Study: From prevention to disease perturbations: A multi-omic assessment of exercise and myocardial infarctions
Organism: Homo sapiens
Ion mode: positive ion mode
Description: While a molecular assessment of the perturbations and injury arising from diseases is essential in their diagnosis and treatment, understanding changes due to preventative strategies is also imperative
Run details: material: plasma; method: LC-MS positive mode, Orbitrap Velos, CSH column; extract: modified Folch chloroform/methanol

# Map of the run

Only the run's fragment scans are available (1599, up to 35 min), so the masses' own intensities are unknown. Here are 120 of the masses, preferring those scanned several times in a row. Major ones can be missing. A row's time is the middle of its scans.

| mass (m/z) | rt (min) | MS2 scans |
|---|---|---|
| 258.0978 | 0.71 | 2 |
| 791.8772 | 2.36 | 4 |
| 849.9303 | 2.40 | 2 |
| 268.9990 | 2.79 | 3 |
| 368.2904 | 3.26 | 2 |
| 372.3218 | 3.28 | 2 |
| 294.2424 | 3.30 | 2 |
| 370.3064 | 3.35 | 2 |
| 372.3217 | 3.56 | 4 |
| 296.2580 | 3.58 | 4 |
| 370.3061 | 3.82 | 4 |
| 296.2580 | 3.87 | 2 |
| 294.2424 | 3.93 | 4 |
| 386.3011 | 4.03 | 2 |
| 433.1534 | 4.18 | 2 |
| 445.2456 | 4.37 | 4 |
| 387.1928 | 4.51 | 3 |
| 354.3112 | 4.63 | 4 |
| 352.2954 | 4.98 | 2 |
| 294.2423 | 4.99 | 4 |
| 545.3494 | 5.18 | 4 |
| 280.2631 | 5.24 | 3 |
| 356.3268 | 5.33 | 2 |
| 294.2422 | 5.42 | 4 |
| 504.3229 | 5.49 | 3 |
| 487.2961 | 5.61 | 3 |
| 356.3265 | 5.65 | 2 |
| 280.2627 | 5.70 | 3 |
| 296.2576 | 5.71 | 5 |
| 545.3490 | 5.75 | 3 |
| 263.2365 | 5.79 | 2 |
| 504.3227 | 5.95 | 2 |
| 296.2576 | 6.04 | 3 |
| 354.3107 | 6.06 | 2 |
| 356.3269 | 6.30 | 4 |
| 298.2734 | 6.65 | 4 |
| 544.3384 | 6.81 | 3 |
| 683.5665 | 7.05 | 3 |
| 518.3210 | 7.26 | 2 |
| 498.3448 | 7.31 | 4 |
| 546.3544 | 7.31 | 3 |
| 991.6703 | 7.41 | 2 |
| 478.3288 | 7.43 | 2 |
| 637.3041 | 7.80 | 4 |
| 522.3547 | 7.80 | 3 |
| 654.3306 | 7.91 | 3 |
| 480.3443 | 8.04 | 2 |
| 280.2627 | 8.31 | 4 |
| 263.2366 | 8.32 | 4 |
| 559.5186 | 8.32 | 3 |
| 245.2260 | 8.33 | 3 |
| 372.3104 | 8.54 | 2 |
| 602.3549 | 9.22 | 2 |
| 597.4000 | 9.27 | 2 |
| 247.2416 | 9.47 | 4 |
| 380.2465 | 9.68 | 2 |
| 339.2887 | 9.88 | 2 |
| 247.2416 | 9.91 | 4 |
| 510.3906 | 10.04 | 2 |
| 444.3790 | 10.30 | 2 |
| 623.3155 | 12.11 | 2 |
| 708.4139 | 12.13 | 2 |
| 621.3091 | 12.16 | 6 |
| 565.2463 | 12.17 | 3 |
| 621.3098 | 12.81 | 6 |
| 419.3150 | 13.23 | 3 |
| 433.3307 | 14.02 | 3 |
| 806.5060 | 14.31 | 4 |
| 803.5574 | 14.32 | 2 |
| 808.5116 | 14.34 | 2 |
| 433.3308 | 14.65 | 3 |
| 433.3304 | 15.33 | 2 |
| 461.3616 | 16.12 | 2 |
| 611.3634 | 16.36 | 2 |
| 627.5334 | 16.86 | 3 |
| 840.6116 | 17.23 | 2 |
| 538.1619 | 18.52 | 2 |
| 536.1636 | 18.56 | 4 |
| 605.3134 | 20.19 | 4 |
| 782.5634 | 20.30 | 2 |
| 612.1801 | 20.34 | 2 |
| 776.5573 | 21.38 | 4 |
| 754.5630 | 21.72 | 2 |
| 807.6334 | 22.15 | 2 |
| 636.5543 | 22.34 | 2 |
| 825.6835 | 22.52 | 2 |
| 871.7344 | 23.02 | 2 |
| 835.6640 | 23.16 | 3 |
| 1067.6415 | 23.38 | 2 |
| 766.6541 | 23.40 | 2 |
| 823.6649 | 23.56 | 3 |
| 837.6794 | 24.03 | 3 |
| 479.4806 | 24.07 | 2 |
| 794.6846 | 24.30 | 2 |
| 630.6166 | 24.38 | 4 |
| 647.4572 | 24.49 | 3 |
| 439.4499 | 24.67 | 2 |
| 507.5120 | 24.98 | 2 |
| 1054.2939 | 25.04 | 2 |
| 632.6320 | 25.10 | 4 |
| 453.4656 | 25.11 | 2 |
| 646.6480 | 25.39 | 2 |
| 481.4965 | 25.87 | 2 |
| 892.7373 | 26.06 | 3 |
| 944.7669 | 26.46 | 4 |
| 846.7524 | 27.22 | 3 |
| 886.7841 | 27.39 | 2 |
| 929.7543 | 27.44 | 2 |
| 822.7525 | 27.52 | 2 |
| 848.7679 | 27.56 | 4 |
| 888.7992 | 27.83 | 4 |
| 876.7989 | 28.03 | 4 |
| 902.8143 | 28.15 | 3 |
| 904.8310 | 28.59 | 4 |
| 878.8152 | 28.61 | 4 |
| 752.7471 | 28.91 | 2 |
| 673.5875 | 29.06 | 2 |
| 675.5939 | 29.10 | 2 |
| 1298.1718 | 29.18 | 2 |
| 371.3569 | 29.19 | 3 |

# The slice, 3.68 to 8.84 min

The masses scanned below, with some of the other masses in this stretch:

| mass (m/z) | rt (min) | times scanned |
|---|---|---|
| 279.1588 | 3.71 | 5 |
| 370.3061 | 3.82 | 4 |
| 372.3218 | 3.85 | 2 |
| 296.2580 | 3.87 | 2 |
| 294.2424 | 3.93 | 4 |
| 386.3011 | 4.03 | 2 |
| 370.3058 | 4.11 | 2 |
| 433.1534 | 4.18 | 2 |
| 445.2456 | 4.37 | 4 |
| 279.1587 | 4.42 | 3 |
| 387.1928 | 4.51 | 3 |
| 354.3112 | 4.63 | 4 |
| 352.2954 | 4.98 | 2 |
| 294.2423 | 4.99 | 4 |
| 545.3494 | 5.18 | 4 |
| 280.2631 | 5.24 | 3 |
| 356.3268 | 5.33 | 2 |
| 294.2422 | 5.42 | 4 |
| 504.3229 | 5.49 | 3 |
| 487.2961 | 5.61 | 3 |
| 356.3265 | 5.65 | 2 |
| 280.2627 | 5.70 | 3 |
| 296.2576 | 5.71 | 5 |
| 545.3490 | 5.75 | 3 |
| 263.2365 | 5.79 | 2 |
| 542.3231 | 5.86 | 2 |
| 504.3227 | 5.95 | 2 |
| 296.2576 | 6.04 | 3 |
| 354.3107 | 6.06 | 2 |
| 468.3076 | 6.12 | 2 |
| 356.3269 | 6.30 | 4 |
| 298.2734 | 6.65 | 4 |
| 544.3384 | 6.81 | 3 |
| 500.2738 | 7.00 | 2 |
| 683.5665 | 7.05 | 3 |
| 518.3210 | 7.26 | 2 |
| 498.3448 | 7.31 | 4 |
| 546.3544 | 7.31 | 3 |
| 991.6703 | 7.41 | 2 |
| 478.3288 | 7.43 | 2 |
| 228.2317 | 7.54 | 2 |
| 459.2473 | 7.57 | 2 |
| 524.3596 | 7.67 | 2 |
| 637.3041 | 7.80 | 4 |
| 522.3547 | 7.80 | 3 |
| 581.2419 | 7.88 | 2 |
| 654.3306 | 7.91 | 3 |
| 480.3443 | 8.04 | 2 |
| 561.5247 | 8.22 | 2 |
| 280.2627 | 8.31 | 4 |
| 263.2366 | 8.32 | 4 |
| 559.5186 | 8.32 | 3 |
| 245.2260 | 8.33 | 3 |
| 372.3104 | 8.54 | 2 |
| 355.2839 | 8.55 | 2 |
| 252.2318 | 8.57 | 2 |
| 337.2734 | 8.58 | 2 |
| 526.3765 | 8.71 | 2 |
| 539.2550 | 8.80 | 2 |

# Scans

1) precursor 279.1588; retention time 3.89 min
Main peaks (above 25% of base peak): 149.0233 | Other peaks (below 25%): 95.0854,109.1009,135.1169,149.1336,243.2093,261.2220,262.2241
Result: C16H23O4+; most likely C16H22O4 as [M+H]+. No structure assigned. Class: Benzene and substituted derivatives.
Peak formulas, by exact mass:
  109.1009 C8H13+
  149.0233 C8H5O3+

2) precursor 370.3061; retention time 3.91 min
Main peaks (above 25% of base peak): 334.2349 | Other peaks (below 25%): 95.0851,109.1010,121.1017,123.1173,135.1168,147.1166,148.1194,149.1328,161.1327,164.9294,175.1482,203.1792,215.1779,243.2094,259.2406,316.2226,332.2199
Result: Small ions: 161.1327 C12H17+, 149.1328 C11H17+, 147.1166 C11H15+, 135.1168 C10H15+, 123.1173 C9H15+, 109.1010 C8H13+, 95.0851 C7H11+. Formula: undetermined. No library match.

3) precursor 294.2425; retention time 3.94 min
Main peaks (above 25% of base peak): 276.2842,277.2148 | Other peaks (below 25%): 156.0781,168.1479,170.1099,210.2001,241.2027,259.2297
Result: Composition C18H32NO2+; not identified further. A better scan would help confirm this.

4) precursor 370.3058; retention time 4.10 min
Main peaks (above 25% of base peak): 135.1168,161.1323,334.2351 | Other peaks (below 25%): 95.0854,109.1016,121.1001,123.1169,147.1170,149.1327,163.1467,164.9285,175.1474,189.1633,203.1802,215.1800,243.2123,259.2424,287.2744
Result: Small ions: 161.1323 C12H17+, 149.1327 C11H17+, 147.1170 C11H15+, 135.1168 C10H15+, 123.1169 C9H15+, 109.1016 C8H13+, 95.0854 C7H11+. Formula: undetermined. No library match.

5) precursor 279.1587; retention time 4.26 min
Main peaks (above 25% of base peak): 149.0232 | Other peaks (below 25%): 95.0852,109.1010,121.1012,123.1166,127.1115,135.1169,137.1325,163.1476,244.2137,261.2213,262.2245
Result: C16H23O4+; most likely C16H22O4 as [M+H]+. No structure assigned. Class: Benzene and substituted derivatives.
Peak formulas, by exact mass:
  95.0852 C7H11+
  109.1010 C8H13+
  149.0232 C8H5O3+

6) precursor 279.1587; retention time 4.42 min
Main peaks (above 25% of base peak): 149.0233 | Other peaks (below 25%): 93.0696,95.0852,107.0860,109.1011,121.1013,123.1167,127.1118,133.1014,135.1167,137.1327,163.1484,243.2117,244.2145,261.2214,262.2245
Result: C16H23O4+; most likely C16H22O4 as [M+H]+. No structure assigned. Class: Benzene and substituted derivatives.
Peak formulas, by exact mass:
  95.0852 C7H11+
  109.1011 C8H13+
  123.1167 C9H15+
  137.1327 C10H17+
  149.0233 C8H5O3+

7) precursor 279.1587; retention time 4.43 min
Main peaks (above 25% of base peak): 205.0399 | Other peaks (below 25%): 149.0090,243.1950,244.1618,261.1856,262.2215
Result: Composition C16H23O4+; not identified further. A better scan would help confirm this. Much of the strong signal is not assigned to this ion.

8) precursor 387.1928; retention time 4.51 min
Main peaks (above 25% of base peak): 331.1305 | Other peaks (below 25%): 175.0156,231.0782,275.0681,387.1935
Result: Mass differences fit C4H8 to 331.1305. Candidate ion formulas, none certain: C19H32O6P+ 0.35. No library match.

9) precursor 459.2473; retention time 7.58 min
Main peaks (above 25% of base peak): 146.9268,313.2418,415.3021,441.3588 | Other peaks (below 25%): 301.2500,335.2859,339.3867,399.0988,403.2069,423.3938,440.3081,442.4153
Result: Best ion formula, uncertain: C21H41NaO7P+. A better scan would help confirm this.

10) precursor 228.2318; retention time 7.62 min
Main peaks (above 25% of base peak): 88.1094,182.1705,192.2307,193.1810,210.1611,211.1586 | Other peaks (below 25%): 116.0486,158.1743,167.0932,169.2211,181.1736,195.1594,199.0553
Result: Best ion formula, uncertain: C14H30NO+. A better scan would help confirm this. Much of the strong signal is not assigned to this ion.

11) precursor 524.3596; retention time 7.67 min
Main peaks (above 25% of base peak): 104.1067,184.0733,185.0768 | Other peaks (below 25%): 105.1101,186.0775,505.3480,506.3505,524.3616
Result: Best ion formula, uncertain: C26H53NO7P+. What was isolated is the M+2 isotope of that ion.

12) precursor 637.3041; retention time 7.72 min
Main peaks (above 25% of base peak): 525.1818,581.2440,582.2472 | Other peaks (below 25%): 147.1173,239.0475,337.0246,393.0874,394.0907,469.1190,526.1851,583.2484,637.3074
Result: Best ion formula, uncertain: C33H51O8P2+.
Peak formulas, by exact mass:
  337.0246 C11H15O8P2+
  393.0874 C15H23O8P2+
  469.1190 C21H27O8P2+
  525.1818 C25H35O8P2+
  581.2440 C29H43O8P2+
  637.3074 C33H51O8P2+ precursor
Ranked candidates for C33H50O8P2 [M+H]+:
  CC(C)(C)c1ccc(OP2(=O)OCC3(CO2)COP(=O)(Oc2ccc(C(C)(C)C)cc2C(C)(C)C)OC3)c(C(C)(C)C)c1 0.47
  something else 0.53

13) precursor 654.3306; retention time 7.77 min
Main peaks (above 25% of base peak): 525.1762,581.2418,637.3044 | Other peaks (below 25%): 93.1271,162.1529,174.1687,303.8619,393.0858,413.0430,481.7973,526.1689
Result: Best ion formula, uncertain: C33H54NO8P2+.
Peak formulas, by exact mass:
  393.0858 C15H23O8P2+
  581.2418 C29H43O8P2+
  637.3044 C33H51O8P2+
Ranked candidates for C33H50O8P2 [M+NH4]+:
  CC(C)(C)c1ccc(OP2(=O)OCC3(CO2)COP(=O)(Oc2ccc(C(C)(C)C)cc2C(C)(C)C)OC3)c(C(C)(C)C)c1 0.33
  something else 0.67

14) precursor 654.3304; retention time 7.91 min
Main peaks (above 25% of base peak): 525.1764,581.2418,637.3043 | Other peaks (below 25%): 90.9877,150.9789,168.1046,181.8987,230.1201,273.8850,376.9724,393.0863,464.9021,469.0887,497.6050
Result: Best ion formula, uncertain: C33H54NO8P2+.
Peak formulas, by exact mass:
  393.0863 C15H23O8P2+
  581.2418 C29H43O8P2+
  637.3043 C33H51O8P2+
Ranked candidates for C33H50O8P2 [M+NH4]+:
  CC(C)(C)c1ccc(OP2(=O)OCC3(CO2)COP(=O)(Oc2ccc(C(C)(C)C)cc2C(C)(C)C)OC3)c(C(C)(C)C)c1 0.33
  something else 0.67

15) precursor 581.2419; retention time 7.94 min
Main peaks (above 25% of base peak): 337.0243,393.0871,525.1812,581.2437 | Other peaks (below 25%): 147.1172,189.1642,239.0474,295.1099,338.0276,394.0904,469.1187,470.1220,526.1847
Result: Mass differences fit C4H8 to 525.1812. Small ions: 147.1172 C11H15+. Formula: undetermined. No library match.

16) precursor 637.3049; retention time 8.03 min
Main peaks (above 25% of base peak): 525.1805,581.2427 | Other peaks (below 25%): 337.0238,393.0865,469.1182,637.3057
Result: Mass differences fit C4H8 to 581.2427. Candidate ion formulas, none certain: C29H49O15+ 0.88. Top candidate: [M+H]+ of C29H48O15. If C29H49O15+: fragment formulas: 581.2427 C25H41O15+, 525.1805 C21H33O15+, 469.1182 C17H25O15+, 393.0865 C11H21O15+. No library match.

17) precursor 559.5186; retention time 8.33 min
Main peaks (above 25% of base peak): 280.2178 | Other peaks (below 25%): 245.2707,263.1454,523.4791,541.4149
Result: Tentatively the lipid FA 18:2 amide (C18H33NO, [2M+H]+). Another ion of the same compound would help confirm this.
Peak formulas, by exact mass:
  280.2178 C21H28+•

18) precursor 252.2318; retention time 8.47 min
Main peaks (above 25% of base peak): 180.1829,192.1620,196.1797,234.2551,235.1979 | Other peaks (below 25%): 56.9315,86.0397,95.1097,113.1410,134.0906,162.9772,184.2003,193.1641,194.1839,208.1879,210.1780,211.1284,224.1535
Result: Best ion formula, uncertain: C16H30NO+. A better scan would help confirm this.

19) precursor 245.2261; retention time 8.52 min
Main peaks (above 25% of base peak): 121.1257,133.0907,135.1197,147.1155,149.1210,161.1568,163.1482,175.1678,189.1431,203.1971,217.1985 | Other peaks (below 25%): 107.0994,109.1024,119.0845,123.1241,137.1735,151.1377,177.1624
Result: Composition C18H29+; not identified further. May be an in-source fragment. Much of the strong signal is not assigned to this ion.

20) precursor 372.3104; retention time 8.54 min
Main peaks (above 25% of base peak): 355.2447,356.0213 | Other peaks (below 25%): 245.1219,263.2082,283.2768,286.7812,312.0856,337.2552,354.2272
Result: Best ion formula, uncertain: C21H42NO4+. Much of the strong signal is not assigned to this ion.

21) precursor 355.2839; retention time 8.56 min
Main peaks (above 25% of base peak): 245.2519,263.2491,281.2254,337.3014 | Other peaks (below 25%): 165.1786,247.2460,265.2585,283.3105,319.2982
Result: Composition C21H39O4+; not identified further. A better scan would help confirm this. Much of the strong signal is not assigned to this ion.

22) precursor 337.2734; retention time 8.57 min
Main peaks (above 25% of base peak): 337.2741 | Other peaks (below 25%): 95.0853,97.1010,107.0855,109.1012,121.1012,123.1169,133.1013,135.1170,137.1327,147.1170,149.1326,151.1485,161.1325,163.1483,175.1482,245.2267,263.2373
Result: Composition C21H37O3+; not identified further.
Peak formulas, by exact mass:
  95.0853 C7H11+
  97.1010 C7H13+
  107.0855 C8H11+
  109.1012 C8H13+
  121.1012 C9H13+
  123.1169 C9H15+
  133.1013 C10H13+
  135.1170 C10H15+
  137.1327 C10H17+
  147.1170 C11H15+
  149.1326 C11H17+
  151.1485 C11H19+
  161.1325 C12H17+
  163.1483 C12H19+
  175.1482 C13H19+
  245.2267 C18H29+
  263.2373 C18H31O+
  337.2741 C21H37O3+ precursor

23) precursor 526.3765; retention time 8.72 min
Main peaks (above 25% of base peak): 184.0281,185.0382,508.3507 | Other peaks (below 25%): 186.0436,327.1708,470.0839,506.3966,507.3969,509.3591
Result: Best ion formula, uncertain: C26H55NO7P+. What was isolated is the M+2 isotope of that ion.

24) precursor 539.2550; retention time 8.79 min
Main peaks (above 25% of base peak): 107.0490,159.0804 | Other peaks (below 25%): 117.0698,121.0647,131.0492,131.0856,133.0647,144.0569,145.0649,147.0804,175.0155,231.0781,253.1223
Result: Small ions: 131.0856 C10H11+, 107.0490 C7H7O+. Candidate ion formulas, none certain: C31H40O6P+ 0.43. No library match.

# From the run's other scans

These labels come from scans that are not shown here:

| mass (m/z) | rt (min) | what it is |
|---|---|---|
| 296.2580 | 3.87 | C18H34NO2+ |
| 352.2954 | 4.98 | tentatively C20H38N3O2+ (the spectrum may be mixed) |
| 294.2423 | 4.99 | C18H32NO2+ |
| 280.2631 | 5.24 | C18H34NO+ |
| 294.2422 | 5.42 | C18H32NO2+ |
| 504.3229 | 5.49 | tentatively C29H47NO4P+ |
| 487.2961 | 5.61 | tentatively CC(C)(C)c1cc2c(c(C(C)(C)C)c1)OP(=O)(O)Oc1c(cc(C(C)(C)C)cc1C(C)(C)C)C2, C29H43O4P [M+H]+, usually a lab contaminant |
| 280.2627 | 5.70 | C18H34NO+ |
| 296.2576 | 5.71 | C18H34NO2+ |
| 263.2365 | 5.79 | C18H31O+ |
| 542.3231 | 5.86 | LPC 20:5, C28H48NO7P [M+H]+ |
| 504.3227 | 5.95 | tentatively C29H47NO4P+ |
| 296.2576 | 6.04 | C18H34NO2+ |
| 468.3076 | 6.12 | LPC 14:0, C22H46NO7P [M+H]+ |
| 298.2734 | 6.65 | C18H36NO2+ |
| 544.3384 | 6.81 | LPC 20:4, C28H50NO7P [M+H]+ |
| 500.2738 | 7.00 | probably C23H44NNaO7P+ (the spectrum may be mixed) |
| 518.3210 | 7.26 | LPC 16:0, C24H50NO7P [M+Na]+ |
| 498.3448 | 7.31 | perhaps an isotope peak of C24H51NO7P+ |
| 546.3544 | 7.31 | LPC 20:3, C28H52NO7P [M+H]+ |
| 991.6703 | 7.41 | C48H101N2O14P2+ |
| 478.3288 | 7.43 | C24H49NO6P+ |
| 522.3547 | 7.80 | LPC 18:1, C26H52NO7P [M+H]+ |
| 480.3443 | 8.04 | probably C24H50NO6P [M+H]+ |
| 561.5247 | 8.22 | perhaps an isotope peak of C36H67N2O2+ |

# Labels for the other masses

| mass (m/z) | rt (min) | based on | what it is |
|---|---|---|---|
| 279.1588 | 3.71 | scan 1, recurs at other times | probably C16H22O4 [M+H]+ (perhaps background, or a peak's tail) |
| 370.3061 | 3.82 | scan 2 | unlabelled |
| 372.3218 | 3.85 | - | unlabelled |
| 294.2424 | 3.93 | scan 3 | probably C18H32NO2+ |
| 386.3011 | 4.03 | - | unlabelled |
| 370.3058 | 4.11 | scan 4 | unlabelled |
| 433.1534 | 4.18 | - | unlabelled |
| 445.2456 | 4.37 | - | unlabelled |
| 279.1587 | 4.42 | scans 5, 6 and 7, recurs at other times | probably C16H22O4 [M+H]+ (perhaps background, or a peak's tail) |
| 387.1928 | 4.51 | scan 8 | unlabelled |
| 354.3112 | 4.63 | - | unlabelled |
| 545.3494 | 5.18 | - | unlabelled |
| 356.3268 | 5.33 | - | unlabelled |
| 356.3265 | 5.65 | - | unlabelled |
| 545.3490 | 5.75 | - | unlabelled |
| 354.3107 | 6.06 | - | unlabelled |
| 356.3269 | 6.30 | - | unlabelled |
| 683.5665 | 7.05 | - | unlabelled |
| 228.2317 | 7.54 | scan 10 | tentatively C14H30NO+ (the spectrum may be mixed) |
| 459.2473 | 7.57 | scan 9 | tentatively C21H41NaO7P+ |
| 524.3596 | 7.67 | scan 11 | perhaps an isotope peak of C26H53NO7P+ |
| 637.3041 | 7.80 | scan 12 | tentatively C33H51O8P2+ |
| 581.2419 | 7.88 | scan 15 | unlabelled |
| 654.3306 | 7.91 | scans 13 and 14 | tentatively C33H54NO8P2+ |
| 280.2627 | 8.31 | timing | probably [M+H]+ of the molecule that gives 559.5186 (tentatively FA 18:2 amide) |
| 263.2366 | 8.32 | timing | probably [M+H-NH3]+ of the molecule that gives 559.5186 (tentatively FA 18:2 amide) |
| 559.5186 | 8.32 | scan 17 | tentatively FA 18:2 amide, C18H33NO [2M+H]+ |
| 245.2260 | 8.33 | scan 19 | probably C18H29+ (the spectrum may be mixed) |
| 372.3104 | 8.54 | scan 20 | tentatively C21H42NO4+ (the spectrum may be mixed) |
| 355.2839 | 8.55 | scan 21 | probably C21H39O4+ (the spectrum may be mixed) |
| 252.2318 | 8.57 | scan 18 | tentatively C16H30NO+ |
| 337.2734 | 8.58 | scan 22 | C21H37O3+ |
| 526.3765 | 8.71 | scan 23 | perhaps an isotope peak of C26H55NO7P+ |
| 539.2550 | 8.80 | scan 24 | unlabelled |

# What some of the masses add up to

- At 8.32 min, 3 masses probably come from one molecule, tentatively FA 18:2 amide (C18H33NO): 559.5186 [2M+H]+, 280.2627 [M+H]+ and 263.2366 [M+H-NH3]+.